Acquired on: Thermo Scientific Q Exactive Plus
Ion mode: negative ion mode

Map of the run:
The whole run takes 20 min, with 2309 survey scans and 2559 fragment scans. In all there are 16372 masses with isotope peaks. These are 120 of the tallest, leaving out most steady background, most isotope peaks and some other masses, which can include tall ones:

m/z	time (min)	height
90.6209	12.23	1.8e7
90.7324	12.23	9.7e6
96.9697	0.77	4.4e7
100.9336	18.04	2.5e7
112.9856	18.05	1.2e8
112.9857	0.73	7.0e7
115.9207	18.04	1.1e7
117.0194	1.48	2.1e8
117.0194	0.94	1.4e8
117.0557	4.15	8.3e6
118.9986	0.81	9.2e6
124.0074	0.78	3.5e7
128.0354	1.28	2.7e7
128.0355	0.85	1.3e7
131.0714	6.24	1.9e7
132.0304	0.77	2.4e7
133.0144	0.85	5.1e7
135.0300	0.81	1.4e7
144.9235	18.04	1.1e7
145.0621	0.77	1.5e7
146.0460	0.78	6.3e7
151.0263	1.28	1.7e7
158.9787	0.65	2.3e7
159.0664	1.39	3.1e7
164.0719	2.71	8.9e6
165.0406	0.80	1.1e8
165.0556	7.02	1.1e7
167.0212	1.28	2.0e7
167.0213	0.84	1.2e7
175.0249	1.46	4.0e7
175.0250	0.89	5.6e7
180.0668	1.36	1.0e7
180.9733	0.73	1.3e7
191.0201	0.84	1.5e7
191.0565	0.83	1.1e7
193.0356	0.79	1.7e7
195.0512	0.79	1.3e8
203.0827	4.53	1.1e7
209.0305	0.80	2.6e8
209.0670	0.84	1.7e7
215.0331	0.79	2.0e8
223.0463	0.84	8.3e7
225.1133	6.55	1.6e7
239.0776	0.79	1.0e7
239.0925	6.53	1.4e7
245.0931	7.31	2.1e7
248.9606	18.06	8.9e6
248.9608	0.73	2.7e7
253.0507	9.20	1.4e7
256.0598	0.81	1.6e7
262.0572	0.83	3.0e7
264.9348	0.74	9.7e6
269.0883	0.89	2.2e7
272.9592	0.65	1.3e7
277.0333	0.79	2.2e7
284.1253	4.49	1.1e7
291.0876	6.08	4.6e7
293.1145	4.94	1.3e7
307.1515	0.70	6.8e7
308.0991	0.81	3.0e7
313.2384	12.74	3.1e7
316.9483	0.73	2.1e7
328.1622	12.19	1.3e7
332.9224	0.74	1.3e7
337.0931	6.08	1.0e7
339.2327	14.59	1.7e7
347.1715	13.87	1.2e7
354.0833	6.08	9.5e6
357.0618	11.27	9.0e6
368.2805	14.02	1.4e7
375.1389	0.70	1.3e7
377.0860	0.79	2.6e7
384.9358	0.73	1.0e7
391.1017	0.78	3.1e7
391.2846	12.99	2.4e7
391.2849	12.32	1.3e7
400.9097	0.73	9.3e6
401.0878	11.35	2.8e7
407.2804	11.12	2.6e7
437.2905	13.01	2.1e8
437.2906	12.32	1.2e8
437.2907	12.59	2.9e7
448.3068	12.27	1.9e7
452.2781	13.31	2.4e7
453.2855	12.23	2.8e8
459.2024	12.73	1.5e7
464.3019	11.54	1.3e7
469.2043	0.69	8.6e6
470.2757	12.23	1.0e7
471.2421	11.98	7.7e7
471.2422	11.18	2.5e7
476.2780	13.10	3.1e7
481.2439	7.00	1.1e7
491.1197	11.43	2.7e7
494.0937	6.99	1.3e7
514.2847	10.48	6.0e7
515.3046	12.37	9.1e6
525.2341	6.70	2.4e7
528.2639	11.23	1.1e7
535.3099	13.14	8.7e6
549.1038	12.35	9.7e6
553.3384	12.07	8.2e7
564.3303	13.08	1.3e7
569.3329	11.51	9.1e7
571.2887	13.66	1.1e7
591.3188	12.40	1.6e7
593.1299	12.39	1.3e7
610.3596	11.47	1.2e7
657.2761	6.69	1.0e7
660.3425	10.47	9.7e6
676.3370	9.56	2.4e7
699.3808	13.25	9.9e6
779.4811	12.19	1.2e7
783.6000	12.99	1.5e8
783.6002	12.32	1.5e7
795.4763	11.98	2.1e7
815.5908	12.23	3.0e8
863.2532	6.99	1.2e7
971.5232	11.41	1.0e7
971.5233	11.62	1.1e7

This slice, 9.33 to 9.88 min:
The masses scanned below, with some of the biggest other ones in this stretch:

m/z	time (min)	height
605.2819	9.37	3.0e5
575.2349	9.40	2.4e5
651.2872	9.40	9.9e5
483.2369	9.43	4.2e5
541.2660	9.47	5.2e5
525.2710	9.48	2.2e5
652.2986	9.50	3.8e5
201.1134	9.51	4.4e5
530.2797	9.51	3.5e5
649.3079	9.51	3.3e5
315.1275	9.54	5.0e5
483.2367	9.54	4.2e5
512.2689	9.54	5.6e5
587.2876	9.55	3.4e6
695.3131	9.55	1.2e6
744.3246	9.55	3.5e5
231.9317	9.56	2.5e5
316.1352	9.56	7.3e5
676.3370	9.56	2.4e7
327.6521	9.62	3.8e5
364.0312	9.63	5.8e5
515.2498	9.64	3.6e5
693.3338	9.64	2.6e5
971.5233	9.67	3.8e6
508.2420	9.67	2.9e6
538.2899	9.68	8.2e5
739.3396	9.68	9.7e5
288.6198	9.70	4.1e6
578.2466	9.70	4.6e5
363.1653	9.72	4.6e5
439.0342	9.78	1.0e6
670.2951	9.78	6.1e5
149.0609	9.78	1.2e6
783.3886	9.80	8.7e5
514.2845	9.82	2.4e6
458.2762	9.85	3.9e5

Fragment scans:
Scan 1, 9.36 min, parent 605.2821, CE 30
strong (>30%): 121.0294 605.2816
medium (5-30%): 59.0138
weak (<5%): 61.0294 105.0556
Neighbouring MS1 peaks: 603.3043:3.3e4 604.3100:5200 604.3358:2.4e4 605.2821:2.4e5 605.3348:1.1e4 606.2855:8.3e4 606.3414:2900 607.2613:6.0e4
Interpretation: Formula only (level 4): ion C28H45O14-; adduct uncertain.
Fragment ions:
  605.2816 = C28H45O14- (precursor)
  121.0294 = C7H5O2-
  105.0556 = C4H9O3-
  61.0294 = C2H5O2-
  59.0138 = C2H3O2-

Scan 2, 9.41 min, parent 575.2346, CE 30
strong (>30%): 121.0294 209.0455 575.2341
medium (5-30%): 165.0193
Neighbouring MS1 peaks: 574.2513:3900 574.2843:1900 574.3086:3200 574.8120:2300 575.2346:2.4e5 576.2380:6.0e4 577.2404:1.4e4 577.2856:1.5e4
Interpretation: Likely formula C26H40O14 ([M-H]-, ion C26H39O14-). (p = 0.90).
Fragment ions:
  575.2341 = C26H39O14- (precursor)
  209.0455 = C10H9O5-
  165.0193 = C8H5O4-
  121.0294 = C7H5O2-

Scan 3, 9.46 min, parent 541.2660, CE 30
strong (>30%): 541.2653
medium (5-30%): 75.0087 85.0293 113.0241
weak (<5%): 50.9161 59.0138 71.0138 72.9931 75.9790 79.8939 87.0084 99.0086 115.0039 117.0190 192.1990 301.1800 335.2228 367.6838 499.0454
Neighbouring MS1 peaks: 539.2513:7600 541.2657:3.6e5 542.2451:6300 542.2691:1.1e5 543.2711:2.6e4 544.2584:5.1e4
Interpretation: Tentative composition C27H41O11-. (p = 0.69).
Candidates for C27H42O11 [M-H]-, with the chance of each:
  CC12CCC(O)CC1CCC1C2C(O)CC2(C)C1CCC2(O)C(=O)COC1OC(C(=O)O)C(O)C(O)C1O: 0.33
  Cortolone-3-glucuronide, CC12CC(OC3OC(C(=O)O)C(O)C(O)C3O)CCC1CCC1C2C(=O)CC2(C)C1CCC2(O)C(O)CO: 0.20
  CC12CCC(OC3OC(C(=O)O)C(O)C(O)C3O)CC1CCC1C2C(O)CC2(C)C1CCC2(O)C(=O)CO: 0.05
  not listed: 0.42
Fragment ions:
  541.2653 = C27H41O11- (precursor)
  335.2228 = C20H31O4-
  301.1800 = C19H25O3-
  117.0190 = C4H5O4-
  115.0039 = C4H3O4-
  113.0241 = C5H5O3-
  99.0086 = C4H3O3-
  87.0084 = C3H3O3-
  85.0293 = C4H5O2-
  75.0087 = C2H3O3-
  72.9931 = C2HO3-
  71.0138 = C3H3O2-
  59.0138 = C2H3O2-

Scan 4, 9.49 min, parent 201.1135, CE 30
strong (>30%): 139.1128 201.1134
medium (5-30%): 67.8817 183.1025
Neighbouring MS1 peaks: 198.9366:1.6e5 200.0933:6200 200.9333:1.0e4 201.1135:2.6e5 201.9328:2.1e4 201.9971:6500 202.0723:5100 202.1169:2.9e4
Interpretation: Likely formula C10H18O4 ([M-H]-, ion C10H17O4-). (p = 0.93). Likely class: Fatty Acyls. A better scan would help confirm this.
Fragment ions:
  201.1134 = C10H17O4- (precursor)
  183.1025 = C10H15O3-
  139.1128 = C9H15O-

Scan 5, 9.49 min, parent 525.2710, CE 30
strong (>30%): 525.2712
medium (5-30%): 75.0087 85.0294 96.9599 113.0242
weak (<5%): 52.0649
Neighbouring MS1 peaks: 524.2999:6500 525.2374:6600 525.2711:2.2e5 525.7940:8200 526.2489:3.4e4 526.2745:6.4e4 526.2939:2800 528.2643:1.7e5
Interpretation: Tentative composition C27H41O10-. (p = 0.88).
Fragment ions:
  525.2712 = C27H41O10- (precursor)
  113.0242 = C5H5O3-
  85.0294 = C4H5O2-
  75.0087 = C2H3O3-

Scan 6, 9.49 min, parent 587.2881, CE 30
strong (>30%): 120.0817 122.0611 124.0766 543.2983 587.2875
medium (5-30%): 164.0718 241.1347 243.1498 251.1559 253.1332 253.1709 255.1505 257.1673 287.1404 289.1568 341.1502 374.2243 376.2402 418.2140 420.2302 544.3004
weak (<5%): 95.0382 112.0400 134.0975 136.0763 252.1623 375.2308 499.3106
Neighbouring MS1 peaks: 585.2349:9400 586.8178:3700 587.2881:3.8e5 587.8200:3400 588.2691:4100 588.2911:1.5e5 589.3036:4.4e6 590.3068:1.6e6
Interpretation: Likely formula C33H40N4O6 ([M-H]-, ion C33H39N4O6-). (p = 0.99).
Fragment ions:
  587.2875 = C33H39N4O6- (precursor)
  543.2983 = C32H39N4O4-
  418.2140 = C25H28N3O3-
  374.2243 = C24H28N3O-
  341.1502 = C19H21N2O4-
  287.1404 = C16H19N2O3-
  255.1505 = C16H19N2O-
  253.1709 = C17H21N2-
  251.1559 = C17H19N2-
  243.1498 = C15H19N2O-
  241.1347 = C15H17N2O-
  164.0718 = C9H10NO2-
  136.0763 = C8H10NO-
  134.0975 = C9H12N-
  124.0766 = C7H10NO-
  122.0611 = C7H8NO-
  120.0817 = C8H10N-
  112.0400 = C5H6NO2-

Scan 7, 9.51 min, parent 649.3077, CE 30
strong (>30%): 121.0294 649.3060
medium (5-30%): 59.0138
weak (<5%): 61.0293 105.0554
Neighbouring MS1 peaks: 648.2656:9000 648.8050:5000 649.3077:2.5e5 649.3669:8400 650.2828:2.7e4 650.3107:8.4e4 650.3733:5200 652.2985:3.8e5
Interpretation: Formula candidates: C43H41N2O4-, score 0.17. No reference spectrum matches.

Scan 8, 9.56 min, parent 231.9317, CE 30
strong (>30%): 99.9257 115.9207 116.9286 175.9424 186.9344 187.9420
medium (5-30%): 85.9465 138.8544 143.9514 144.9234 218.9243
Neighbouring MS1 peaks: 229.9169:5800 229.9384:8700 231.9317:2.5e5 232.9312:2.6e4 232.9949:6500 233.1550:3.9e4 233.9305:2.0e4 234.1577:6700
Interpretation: Likely inorganic or metal-containing ion. (p = 0.80)

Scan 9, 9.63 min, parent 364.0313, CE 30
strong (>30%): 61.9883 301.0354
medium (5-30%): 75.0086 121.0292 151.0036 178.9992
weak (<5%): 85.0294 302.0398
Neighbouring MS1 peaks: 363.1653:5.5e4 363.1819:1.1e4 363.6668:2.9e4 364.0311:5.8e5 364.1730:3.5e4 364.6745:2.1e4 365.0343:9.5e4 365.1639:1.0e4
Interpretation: No formula scored well. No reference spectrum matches.

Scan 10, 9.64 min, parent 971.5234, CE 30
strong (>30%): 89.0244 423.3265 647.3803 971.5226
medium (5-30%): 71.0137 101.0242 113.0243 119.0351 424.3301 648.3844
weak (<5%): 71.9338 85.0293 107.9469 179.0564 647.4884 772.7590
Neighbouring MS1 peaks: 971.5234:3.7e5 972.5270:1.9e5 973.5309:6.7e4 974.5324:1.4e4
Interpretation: Likely formula C49H80O19 ([M-H]-, ion C49H79O19-). (p = 0.84).
Fragment ions:
  971.5226 = C49H79O19- (precursor)
  647.4884 = C39H67O7-
  647.3803 = C36H55O10-
  423.3265 = C29H43O2-
  179.0564 = C6H11O6-
  119.0351 = C4H7O4-
  113.0243 = C5H5O3-
  101.0242 = C4H5O3-
  89.0244 = C3H5O3-
  85.0293 = C4H5O2-
  71.0137 = C3H3O2-

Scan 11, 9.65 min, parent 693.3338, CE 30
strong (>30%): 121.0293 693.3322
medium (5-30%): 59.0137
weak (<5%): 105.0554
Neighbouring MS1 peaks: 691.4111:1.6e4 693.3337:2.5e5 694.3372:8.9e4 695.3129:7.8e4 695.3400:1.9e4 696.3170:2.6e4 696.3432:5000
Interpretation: Formula candidates: C37H49N4O7S-, score 0.08. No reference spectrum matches.

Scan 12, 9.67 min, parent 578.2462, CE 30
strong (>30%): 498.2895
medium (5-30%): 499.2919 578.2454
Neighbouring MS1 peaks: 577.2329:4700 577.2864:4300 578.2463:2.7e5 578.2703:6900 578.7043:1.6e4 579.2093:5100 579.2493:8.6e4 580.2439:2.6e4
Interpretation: Tentative composition C26H44NO9S2-. A better scan would help confirm this. (p = 0.87).
Fragment ions:
  578.2454 = C26H44NO9S2- (precursor)
  498.2895 = C26H44NO6S-

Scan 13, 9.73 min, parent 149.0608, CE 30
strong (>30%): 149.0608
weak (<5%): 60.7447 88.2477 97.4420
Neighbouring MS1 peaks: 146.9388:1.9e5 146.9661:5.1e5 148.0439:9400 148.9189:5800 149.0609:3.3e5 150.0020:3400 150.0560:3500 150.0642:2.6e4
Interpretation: Composition C9H9O2-; not identified further. A better scan would help confirm this.

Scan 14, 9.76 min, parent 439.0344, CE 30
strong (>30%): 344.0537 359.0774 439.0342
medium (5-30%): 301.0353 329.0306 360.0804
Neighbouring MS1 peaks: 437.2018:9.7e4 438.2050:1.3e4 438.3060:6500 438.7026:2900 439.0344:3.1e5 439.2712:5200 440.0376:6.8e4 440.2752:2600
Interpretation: Tentatively Jaceidin 4'-O-sulfate, COc1cc(-c2oc3cc(O)c(OC)c(O)c3c(=O)c2OC)ccc1OS(=O)(=O)O or a related isomer (C18H16O11S, [M-H]-). (p = 0.51). Likely class: Flavonoids.
Fragment ions:
  439.0342 = C18H15O11S- (precursor)
  359.0774 = C18H15O8-
  344.0537 = C17H12O8-•
  329.0306 = C16H9O8-
  301.0353 = C15H9O7-

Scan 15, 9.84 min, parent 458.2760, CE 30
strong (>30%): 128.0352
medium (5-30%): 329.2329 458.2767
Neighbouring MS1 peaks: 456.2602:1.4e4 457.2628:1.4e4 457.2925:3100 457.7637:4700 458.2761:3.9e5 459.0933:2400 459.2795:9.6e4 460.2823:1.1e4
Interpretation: Likely formula C23H41NO8 ([M-H]-, ion C23H40NO8-). (p = 0.85). Likely class: Carboxylic acids and derivatives.
Fragment ions:
  458.2767 = C23H40NO8- (precursor)
  329.2329 = C18H33O5-
  128.0352 = C5H6NO3-

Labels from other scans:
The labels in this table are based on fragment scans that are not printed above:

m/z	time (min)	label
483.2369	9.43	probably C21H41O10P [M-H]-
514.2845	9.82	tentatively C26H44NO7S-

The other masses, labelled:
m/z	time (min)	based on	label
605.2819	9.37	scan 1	C28H45O14-
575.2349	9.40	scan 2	probably C26H40O14 [M-H]-
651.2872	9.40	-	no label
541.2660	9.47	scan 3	tentatively C27H41O11-
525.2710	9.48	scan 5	tentatively C27H41O10-
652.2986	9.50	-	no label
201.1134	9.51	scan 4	probably C10H18O4 [M-H]-
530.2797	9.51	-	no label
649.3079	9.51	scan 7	no label
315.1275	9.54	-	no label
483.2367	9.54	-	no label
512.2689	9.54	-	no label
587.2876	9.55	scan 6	probably C33H40N4O6 [M-H]-
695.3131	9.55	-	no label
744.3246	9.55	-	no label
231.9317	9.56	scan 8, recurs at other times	probably an inorganic or metal-containing ion (perhaps background, or a peak's tail)
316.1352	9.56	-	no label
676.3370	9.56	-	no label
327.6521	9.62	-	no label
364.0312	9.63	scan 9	no label
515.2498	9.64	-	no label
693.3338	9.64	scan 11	no label
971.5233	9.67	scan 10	probably C49H80O19 [M-H]-
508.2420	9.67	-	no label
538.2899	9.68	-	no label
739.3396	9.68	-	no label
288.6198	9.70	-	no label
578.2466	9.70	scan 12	tentatively C26H44NO9S2-
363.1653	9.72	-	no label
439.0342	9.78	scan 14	tentatively Jaceidin 4'-O-sulfate or an isomer, C18H16O11S [M-H]-
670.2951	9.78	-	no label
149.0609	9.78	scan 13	probably C9H9O2-
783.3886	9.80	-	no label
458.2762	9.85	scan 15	probably C23H41NO8 [M-H]-